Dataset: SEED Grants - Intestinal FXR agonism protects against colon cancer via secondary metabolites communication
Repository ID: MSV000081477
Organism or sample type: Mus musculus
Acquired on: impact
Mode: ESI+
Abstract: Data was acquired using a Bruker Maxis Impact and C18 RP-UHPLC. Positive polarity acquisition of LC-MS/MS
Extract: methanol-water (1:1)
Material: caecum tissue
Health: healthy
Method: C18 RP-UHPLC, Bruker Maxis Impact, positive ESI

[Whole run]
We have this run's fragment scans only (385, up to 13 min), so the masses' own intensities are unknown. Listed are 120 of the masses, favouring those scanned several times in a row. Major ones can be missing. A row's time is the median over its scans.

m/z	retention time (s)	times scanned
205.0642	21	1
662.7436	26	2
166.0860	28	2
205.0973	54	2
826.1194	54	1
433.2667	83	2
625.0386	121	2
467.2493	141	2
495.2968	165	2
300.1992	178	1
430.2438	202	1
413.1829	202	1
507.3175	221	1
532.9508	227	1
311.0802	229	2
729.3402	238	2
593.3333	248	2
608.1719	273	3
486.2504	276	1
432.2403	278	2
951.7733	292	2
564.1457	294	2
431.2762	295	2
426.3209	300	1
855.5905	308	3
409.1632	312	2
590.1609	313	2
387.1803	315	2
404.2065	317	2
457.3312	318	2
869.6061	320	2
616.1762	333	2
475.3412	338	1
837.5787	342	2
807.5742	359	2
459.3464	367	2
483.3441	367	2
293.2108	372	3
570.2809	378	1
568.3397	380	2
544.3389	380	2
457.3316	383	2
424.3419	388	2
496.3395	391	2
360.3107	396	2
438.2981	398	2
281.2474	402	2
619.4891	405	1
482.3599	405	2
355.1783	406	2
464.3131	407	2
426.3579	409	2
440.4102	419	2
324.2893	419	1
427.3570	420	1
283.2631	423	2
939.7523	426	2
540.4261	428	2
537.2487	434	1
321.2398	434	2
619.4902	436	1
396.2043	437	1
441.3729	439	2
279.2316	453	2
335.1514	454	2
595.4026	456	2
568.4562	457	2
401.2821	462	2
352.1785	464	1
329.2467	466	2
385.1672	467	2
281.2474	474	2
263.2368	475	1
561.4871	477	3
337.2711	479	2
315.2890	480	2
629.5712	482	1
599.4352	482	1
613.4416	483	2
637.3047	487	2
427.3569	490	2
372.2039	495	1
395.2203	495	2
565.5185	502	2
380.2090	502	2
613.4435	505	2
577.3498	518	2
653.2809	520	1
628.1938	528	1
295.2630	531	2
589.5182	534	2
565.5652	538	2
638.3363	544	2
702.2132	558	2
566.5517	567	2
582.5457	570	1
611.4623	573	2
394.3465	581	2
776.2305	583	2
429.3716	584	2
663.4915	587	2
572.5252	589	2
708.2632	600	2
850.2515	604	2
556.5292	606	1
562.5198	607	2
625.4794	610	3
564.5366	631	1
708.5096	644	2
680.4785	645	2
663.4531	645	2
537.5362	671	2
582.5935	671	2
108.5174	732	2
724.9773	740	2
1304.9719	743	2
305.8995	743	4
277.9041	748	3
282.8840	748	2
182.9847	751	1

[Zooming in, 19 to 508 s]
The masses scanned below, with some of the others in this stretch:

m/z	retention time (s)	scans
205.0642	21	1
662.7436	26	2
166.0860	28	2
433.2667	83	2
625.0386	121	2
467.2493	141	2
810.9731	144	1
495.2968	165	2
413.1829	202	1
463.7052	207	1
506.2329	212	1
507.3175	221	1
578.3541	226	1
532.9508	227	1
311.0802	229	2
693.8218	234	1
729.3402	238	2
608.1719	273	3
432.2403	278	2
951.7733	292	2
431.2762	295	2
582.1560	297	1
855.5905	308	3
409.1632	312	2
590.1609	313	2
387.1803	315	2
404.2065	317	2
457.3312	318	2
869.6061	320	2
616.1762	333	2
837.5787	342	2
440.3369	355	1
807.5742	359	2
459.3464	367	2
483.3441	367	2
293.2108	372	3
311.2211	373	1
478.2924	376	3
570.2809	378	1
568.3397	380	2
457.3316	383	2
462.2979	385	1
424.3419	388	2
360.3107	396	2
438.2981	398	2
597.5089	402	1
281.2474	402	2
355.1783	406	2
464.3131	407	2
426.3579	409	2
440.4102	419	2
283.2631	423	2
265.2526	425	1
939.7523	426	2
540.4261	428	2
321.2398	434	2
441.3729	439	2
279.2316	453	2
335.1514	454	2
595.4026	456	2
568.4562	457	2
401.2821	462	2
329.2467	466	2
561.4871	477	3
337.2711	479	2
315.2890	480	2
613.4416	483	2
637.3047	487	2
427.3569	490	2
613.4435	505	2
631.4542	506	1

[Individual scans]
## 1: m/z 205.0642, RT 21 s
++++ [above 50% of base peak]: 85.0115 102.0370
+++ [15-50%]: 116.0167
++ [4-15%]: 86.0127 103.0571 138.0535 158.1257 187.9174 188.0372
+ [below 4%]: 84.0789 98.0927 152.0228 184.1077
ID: Ion formula probably C7H13N2O3S+. This spectrum alone may not be enough to confirm it.
Peaks: 85.0115: C4H5S+ loss of C3H8N2O3; 102.0370: C4H8NS+ loss of C3H5NO3; 103.0571: C5H11S+ loss of C2H2N2O3; 116.0167: C4H6NOS+ loss of C3H7NO2; 188.0372: C7H10NO3S+ loss of NH3
Ranked candidates for C7H12N2O3S [M+H]+: C=CSCC(N)C(=O)NCC(=O)O (in silico): 0.13; 2-[(2-methyl-1,3-thiazolidine-4-carbonyl)amino]acetic acid, CC1NC(C(=O)NCC(=O)O)CS1: 0.05; none of these: 0.82

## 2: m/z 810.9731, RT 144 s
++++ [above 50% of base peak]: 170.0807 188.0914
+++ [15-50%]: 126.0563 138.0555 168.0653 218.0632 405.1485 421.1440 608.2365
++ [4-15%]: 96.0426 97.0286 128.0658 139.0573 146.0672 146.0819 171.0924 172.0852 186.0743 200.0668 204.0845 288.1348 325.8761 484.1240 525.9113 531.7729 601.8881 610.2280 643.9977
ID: Fragments with one fitting formula: 170.0807 C8H12NO3+, 168.0653 C8H10NO3+, 97.0286 C5H5O2+.

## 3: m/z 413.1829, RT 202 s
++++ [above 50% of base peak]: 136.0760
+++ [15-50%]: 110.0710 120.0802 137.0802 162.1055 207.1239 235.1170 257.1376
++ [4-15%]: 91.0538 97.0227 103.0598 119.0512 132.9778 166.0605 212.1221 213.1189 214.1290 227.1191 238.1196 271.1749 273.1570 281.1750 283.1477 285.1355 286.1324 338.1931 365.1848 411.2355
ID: Fragments with one fitting formula: 136.0760 C8H10NO+, 120.0802 C8H10N+, 110.0710 C5H8N3+, 91.0538 C7H7+. Commonly read as 136.0760 (tyrosine immonium), 120.0802 (phenylalanine immonium), 110.0710 (histidine immonium), though other structures fit.

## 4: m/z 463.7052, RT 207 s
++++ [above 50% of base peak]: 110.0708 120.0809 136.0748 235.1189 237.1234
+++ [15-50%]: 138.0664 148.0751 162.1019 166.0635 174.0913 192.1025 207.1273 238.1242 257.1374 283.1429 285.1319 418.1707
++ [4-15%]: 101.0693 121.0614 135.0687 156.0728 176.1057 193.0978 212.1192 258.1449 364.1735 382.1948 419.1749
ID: Fragments with one fitting formula: 162.1019 C9H12N3+, 120.0809 C8H10N+, 110.0708 C5H8N3+. Commonly read as 120.0809 (phenylalanine immonium), 110.0708 (histidine immonium), though other structures fit.

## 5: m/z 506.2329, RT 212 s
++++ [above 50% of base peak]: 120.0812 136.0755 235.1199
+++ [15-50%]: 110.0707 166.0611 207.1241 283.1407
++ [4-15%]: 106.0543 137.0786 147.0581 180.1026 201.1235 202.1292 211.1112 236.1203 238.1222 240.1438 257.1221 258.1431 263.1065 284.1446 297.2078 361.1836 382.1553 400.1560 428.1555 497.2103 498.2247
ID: Fragments with one fitting formula: 136.0755 C8H10NO+, 110.0707 C5H8N3+. Commonly read as 136.0755 (tyrosine immonium), 110.0707 (histidine immonium), though other structures fit.

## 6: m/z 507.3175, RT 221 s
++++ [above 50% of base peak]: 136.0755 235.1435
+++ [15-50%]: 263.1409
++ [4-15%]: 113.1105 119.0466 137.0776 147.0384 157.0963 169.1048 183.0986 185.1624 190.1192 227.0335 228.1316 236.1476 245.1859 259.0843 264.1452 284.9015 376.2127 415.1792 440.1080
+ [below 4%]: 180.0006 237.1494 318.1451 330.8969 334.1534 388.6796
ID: Likely formula C26H42N4O6 ([M+H]+, ion C26H43N4O6+).
Peaks: 136.0755: C8H10NO+; 157.0963: C7H13N2O2+; 190.1192: C7H16N3O3+; 227.0335: C13H7O4+; 235.1435: C13H19N2O2+; 245.1859: C12H25N2O3+; 263.1409: C17H17N3+•; 376.2127: C21H30NO5+ loss of C5H13N3O

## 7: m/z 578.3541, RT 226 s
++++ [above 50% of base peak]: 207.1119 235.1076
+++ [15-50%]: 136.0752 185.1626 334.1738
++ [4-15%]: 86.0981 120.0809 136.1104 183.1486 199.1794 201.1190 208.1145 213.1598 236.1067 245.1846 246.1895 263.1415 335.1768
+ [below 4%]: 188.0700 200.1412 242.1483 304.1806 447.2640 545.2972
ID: Likely formula C29H47N5O7 ([M+H]+, ion C29H48N5O7+).
Peaks: 120.0809: C8H10N+; 136.0752: C8H10NO+; 183.1486: C10H19N2O+; 199.1794: C11H23N2O+; 207.1119: C11H15N2O2+; 213.1598: C11H21N2O2+; 235.1076: C12H15N2O3+; 236.1067: C16H14NO+

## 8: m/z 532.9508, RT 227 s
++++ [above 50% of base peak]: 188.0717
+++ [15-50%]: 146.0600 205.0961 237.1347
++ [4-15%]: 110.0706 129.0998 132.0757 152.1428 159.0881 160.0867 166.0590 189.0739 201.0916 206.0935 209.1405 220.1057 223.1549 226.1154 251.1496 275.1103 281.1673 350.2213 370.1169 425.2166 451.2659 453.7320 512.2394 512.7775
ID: Fragments with one fitting formula: 152.1428 C10H18N+, 110.0706 C5H8N3+.

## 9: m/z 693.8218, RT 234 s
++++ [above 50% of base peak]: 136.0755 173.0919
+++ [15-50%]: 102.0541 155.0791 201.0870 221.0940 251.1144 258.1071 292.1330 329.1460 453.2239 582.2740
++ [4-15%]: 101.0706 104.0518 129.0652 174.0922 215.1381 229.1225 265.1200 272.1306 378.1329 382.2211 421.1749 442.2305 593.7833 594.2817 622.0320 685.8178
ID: Fragments with one fitting formula: 173.0919 C7H13N2O3+, 136.0755 C8H10NO+, 129.0652 C5H9N2O2+, 101.0706 C4H9N2O+. Commonly read as 136.0755 (tyrosine immonium), though other structures fit.

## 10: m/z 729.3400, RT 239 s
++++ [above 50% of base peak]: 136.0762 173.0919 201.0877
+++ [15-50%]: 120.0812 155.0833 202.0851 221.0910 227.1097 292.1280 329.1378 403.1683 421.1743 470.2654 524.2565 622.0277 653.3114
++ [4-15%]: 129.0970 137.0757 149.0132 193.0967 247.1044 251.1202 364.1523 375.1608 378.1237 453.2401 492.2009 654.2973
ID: Fragments with one fitting formula: 173.0919 C7H13N2O3+, 120.0812 C8H10N+. Commonly read as 120.0812 (phenylalanine immonium), though other structures fit.

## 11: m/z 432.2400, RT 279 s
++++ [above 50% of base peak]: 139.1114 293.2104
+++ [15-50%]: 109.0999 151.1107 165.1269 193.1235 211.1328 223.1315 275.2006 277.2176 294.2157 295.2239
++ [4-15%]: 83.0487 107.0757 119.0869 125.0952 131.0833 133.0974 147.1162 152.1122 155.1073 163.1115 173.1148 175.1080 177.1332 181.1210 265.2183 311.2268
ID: Ion formula probably C21H38NO6S+.
Peaks: 83.0487: C5H7O+; 125.0952: C8H13O+; 139.1114: C9H15O+; 147.1162: C11H15+; 151.1107: C10H15O+; 155.1073: C9H15O2+; 163.1115: C11H15O+; 165.1269: C11H17O+; 211.1328: C12H19O3+; 223.1315: C13H19O3+; 275.2006: C18H27O2+; 293.2104: C18H29O3+ loss of C3H9NO3S

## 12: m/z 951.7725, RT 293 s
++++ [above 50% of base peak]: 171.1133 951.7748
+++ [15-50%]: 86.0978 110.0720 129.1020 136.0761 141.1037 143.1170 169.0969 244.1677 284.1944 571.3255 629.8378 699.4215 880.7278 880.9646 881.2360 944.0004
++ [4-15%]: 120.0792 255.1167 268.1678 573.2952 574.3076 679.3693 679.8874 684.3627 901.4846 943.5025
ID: Fragments with one fitting formula: 169.0969 C8H13N2O2+, 136.0761 C8H10NO+, 129.1020 C6H13N2O+. Commonly read as 136.0761 (tyrosine immonium), though other structures fit.

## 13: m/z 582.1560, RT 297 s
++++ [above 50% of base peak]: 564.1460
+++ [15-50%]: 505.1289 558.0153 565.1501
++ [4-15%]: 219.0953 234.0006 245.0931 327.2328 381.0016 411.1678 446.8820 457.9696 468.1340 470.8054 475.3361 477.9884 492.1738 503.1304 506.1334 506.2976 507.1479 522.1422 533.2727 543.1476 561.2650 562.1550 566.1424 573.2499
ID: Precursor loses H2O to 564.1460. Candidate ion formulas, none certain: C31H29NNaO7S+ 0.14.

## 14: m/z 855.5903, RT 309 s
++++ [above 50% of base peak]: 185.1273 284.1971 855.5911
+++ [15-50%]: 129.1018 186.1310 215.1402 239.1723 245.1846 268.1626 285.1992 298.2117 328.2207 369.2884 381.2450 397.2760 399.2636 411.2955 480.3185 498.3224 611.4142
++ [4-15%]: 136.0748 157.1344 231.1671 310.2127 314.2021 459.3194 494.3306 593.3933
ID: Fragments with one fitting formula: 129.1018 C6H13N2O+.

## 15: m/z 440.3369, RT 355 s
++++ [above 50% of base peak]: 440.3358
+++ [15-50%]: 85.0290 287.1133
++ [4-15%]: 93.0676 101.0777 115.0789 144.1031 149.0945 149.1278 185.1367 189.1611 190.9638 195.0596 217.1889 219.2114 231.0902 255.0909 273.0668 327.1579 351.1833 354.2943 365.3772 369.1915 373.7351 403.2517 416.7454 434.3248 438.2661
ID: [M+H]+ of CAR 18:2;O, C25H45NO5 (rule-based lipid annotation).
Peaks: 85.0290: C4H5O2+; 440.3358: C25H46NO5+ (precursor)

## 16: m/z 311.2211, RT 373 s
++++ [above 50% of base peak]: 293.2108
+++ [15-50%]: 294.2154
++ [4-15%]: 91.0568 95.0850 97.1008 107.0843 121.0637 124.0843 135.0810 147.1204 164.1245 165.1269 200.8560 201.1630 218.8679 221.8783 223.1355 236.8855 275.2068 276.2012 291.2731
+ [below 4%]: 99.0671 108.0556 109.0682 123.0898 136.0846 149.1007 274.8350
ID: Likely formula C18H30O4 ([M+H]+, ion C18H31O4+).
Peaks: 95.0850: C7H11+; 97.1008: C7H13+; 121.0637: C8H9O+ loss of C10H22O3; 135.0810: C9H11O+ loss of C9H20O3; 165.1269: C11H17O+ loss of C7H14O3; 201.1630: C15H21+; 293.2108: C18H29O3+ loss of H2O
Ranked candidates for C18H30O4 [M+H]+: Plymuthipyranone B, CCCCCCCCCC1CC(=O)C(=C(O)CCC)C(=O)O1: 0.20; 3-(1-hydroxyoctylidene)-6-pentyloxane-2,4-dione, CCCCCCCC(O)=C1C(=O)CC(CCCCC)OC1=O: 0.05; 3-(1-hydroxydecylidene)-6-propyloxane-2,4-dione, CCCCCCCCCC(O)=C1C(=O)CC(CCC)OC1=O: 0.05; none of these: 0.70

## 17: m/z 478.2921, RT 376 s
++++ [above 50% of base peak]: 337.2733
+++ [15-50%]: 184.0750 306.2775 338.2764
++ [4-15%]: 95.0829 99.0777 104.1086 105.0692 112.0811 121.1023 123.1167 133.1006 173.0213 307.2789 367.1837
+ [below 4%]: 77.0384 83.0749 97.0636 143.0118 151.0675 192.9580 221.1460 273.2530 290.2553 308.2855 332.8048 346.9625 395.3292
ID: Composition C23H45NO7P+; not identified further. Class: Glycerophospholipids.
Peaks: 105.0692: C8H9+; 123.1167: C9H15+; 133.1006: C10H13+; 173.0213: C3H10O6P+; 184.0750: C12H10NO+; 306.2775: C20H36NO+ loss of C3H9O6P; 337.2733: C21H37O3+ loss of C2H8NO4P

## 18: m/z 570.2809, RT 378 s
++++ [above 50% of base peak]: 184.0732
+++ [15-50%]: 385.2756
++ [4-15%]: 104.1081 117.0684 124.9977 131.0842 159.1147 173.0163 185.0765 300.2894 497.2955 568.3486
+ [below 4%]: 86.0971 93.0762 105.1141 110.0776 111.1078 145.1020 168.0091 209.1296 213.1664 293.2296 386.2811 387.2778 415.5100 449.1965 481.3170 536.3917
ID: Tentatively the lipid LPS 22:6 (C28H44NO9P, [M+H]+). This spectrum alone may not be enough to confirm it.
Peaks: 184.0732: C5H15NO4P+; 300.2894: C18H38NO2+

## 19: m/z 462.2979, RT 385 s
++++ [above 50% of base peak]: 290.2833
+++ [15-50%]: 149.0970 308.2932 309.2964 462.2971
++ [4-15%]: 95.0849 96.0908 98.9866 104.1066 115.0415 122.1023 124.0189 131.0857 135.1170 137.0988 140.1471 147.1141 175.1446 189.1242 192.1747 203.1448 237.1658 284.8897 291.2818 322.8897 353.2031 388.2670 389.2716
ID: Composition C25H45KNO4+; not identified further. This ion alone may not settle the call.
Peaks: 95.0849: C7H11+; 104.1066: C5H14NO+; 131.0857: C10H11+; 135.1170: C10H15+; 192.1747: C13H22N+; 290.2833: C20H36N+ loss of C5H9KO4; 308.2932: C20H38NO+ loss of C5H7KO3; 462.2971: C25H45KNO4+ (precursor)

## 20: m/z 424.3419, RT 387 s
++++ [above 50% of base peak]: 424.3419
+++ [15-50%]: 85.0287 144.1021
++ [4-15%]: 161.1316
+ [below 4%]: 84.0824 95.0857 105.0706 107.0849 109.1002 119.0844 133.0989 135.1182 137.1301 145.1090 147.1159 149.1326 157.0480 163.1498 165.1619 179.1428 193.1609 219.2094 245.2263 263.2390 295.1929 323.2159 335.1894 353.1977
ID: Lipid: CAR 18:2 (C25H45NO4, [M+H]+).
Peaks: 85.0287: C4H5O2+; 95.0857: C7H11+; 105.0706: C8H9+; 107.0849: C8H11+; 109.1002: C8H13+; 119.0844: C9H11+; 144.1021: C7H14NO2+; 147.1159: C11H15+; 149.1326: C11H17+; 161.1316: C12H17+; 179.1428: C12H19O+; 219.2094: C16H27+; 245.2263: C18H29+ loss of C7H17NO4; 424.3419: C25H46NO4+ (precursor)

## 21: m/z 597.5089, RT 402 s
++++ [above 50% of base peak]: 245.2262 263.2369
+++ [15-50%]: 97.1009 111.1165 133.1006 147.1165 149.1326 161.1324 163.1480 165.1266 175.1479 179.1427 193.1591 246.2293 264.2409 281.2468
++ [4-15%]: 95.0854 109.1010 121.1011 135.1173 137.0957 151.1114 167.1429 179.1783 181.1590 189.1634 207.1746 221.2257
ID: Composition C36H69O6+; not identified further. Class: Fatty Acyls.
Peaks: 95.0854: C7H11+; 97.1009: C7H13+; 109.1010: C8H13+; 111.1165: C8H15+; 121.1011: C9H13+; 133.1006: C10H13+; 135.1173: C10H15+; 137.0957: C9H13O+; 147.1165: C11H15+; 149.1326: C11H17+; 151.1114: C10H15O+; 161.1324: C12H17+; 163.1480: C12H19+; 165.1266: C11H17O+; 167.1429: C11H19O+; 175.1479: C13H19+; 179.1427: C12H19O+; 179.1783: C13H23+; 181.1590: C12H21O+; 189.1634: C14H21+; 193.1591: C13H21O+; 207.1746: C14H23O+; 221.2257: C16H29+; 245.2262: C18H29+; 263.2369: C18H31O+; 281.2468: C18H33O2+

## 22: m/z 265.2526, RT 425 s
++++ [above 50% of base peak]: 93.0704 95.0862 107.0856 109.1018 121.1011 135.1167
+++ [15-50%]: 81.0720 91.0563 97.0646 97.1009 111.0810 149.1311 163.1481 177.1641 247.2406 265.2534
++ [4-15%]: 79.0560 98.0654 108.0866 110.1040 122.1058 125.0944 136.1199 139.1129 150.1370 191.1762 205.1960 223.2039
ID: Composition C18H33O+; not identified further.
Peaks: 93.0704: C7H9+ loss of C11H24O; 95.0862: C7H11+ loss of C11H22O; 97.0646: C6H9O+ loss of C12H24; 97.1009: C7H13+ loss of C11H20O; 107.0856: C8H11+ loss of C10H22O; 109.1018: C8H13+ loss of C10H20O; 111.0810: C7H11O+ loss of C11H22; 121.1011: C9H13+ loss of C9H20O; 135.1167: C10H15+ loss of C8H18O; 163.1481: C12H19+ loss of C6H14O; 177.1641: C13H21+ loss of C5H12O; 265.2534: C18H33O+ (precursor)

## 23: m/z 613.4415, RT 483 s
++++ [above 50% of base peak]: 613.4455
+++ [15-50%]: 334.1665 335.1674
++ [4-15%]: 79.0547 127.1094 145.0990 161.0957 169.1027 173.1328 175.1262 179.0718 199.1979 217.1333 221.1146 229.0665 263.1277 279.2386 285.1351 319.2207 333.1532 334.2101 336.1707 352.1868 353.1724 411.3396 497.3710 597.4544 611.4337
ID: Fragments with one fitting formula: 173.1328 C13H17+, 79.0547 C6H7+.

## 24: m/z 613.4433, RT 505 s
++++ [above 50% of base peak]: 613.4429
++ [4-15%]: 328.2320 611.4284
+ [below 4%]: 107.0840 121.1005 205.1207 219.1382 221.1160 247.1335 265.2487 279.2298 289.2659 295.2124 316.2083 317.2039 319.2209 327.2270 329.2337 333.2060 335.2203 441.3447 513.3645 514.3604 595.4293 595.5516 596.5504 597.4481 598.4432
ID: Ion formula probably C36H62NaO6+.

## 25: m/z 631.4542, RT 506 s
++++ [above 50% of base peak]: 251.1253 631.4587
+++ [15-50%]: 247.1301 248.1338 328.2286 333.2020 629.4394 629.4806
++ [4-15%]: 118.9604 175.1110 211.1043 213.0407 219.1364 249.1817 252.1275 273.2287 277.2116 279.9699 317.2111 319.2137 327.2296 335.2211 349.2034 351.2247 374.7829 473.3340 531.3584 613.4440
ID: Precursor loses H2O to 613.4440.

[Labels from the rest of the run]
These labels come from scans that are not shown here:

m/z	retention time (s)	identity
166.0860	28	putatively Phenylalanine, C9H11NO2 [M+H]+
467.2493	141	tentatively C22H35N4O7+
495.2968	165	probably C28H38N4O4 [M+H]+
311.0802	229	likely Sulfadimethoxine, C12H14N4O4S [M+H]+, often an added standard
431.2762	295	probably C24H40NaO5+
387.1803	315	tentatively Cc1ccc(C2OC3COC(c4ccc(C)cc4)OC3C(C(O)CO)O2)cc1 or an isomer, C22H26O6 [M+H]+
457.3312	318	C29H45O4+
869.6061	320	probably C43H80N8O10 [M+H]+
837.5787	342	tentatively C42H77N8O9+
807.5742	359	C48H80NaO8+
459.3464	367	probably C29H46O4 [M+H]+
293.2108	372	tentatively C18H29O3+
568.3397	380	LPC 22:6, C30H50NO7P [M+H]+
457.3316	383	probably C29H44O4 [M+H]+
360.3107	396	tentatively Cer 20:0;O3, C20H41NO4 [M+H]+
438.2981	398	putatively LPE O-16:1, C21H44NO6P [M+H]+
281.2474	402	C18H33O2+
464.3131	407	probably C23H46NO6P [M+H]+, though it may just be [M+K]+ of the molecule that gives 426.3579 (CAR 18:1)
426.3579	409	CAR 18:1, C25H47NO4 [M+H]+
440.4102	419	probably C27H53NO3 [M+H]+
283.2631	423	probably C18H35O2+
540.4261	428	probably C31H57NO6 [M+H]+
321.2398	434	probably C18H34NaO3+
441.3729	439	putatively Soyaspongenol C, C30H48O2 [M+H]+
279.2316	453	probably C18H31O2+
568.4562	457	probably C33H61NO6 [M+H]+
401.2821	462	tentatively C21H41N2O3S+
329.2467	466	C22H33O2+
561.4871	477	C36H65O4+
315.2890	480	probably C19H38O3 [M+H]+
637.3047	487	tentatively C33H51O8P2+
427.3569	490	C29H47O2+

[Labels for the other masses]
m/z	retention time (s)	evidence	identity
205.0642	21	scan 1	tentatively C7H13N2O3S+
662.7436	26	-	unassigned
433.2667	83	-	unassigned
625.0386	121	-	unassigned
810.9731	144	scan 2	unassigned
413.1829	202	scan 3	unassigned
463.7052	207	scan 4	unassigned
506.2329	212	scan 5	unassigned
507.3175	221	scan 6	probably C26H42N4O6 [M+H]+
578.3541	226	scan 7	probably C29H47N5O7 [M+H]+
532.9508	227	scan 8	unassigned
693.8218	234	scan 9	unassigned
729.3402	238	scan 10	unassigned
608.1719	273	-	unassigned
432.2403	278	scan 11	tentatively C21H38NO6S+
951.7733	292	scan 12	unassigned
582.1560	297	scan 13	unassigned
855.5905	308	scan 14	unassigned
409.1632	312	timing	probably [M+Na]+ of the molecule that gives 387.1803 (C22H26O6)
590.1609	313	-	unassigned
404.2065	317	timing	probably [M+NH4]+ of the molecule that gives 387.1803 (C22H26O6)
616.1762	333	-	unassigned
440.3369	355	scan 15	CAR 18:2;O, C25H45NO5 [M+H]+
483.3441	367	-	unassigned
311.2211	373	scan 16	probably C18H30O4 [M+H]+
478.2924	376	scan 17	C23H45NO7P+
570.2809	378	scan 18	tentatively LPS 22:6, C28H44NO9P [M+H]+
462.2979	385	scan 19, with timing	probably [M+K]+ of the molecule that gives 424.3419 (CAR 18:2)
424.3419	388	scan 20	CAR 18:2, C25H45NO4 [M+H]+
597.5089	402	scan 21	C36H69O6+
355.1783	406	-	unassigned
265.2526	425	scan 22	C18H33O+
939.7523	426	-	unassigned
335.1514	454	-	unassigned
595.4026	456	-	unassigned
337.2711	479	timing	probably [M+Na]+ of the molecule that gives 315.2890 (C19H38O3)
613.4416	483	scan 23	unassigned
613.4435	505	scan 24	tentatively C36H62NaO6+
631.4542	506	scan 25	unassigned

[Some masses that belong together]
- At 315 s, 3 masses probably come from one molecule, tentatively Cc1ccc(C2OC3COC(c4ccc(C)cc4)OC3C(C(O)CO)O2)cc1 or an isomer (C22H26O6): 387.1803 [M+H]+, 409.1632 [M+Na]+ and 404.2065 [M+NH4]+.
- At 388 s, 2 masses probably come from one molecule, CAR 18:2 (C25H45NO4): 424.3419 [M+H]+ and 462.2979 [M+K]+.
- At 480 s, 2 masses probably come from one molecule, C19H38O3: 315.2890 [M+H]+ and 337.2711 [M+Na]+.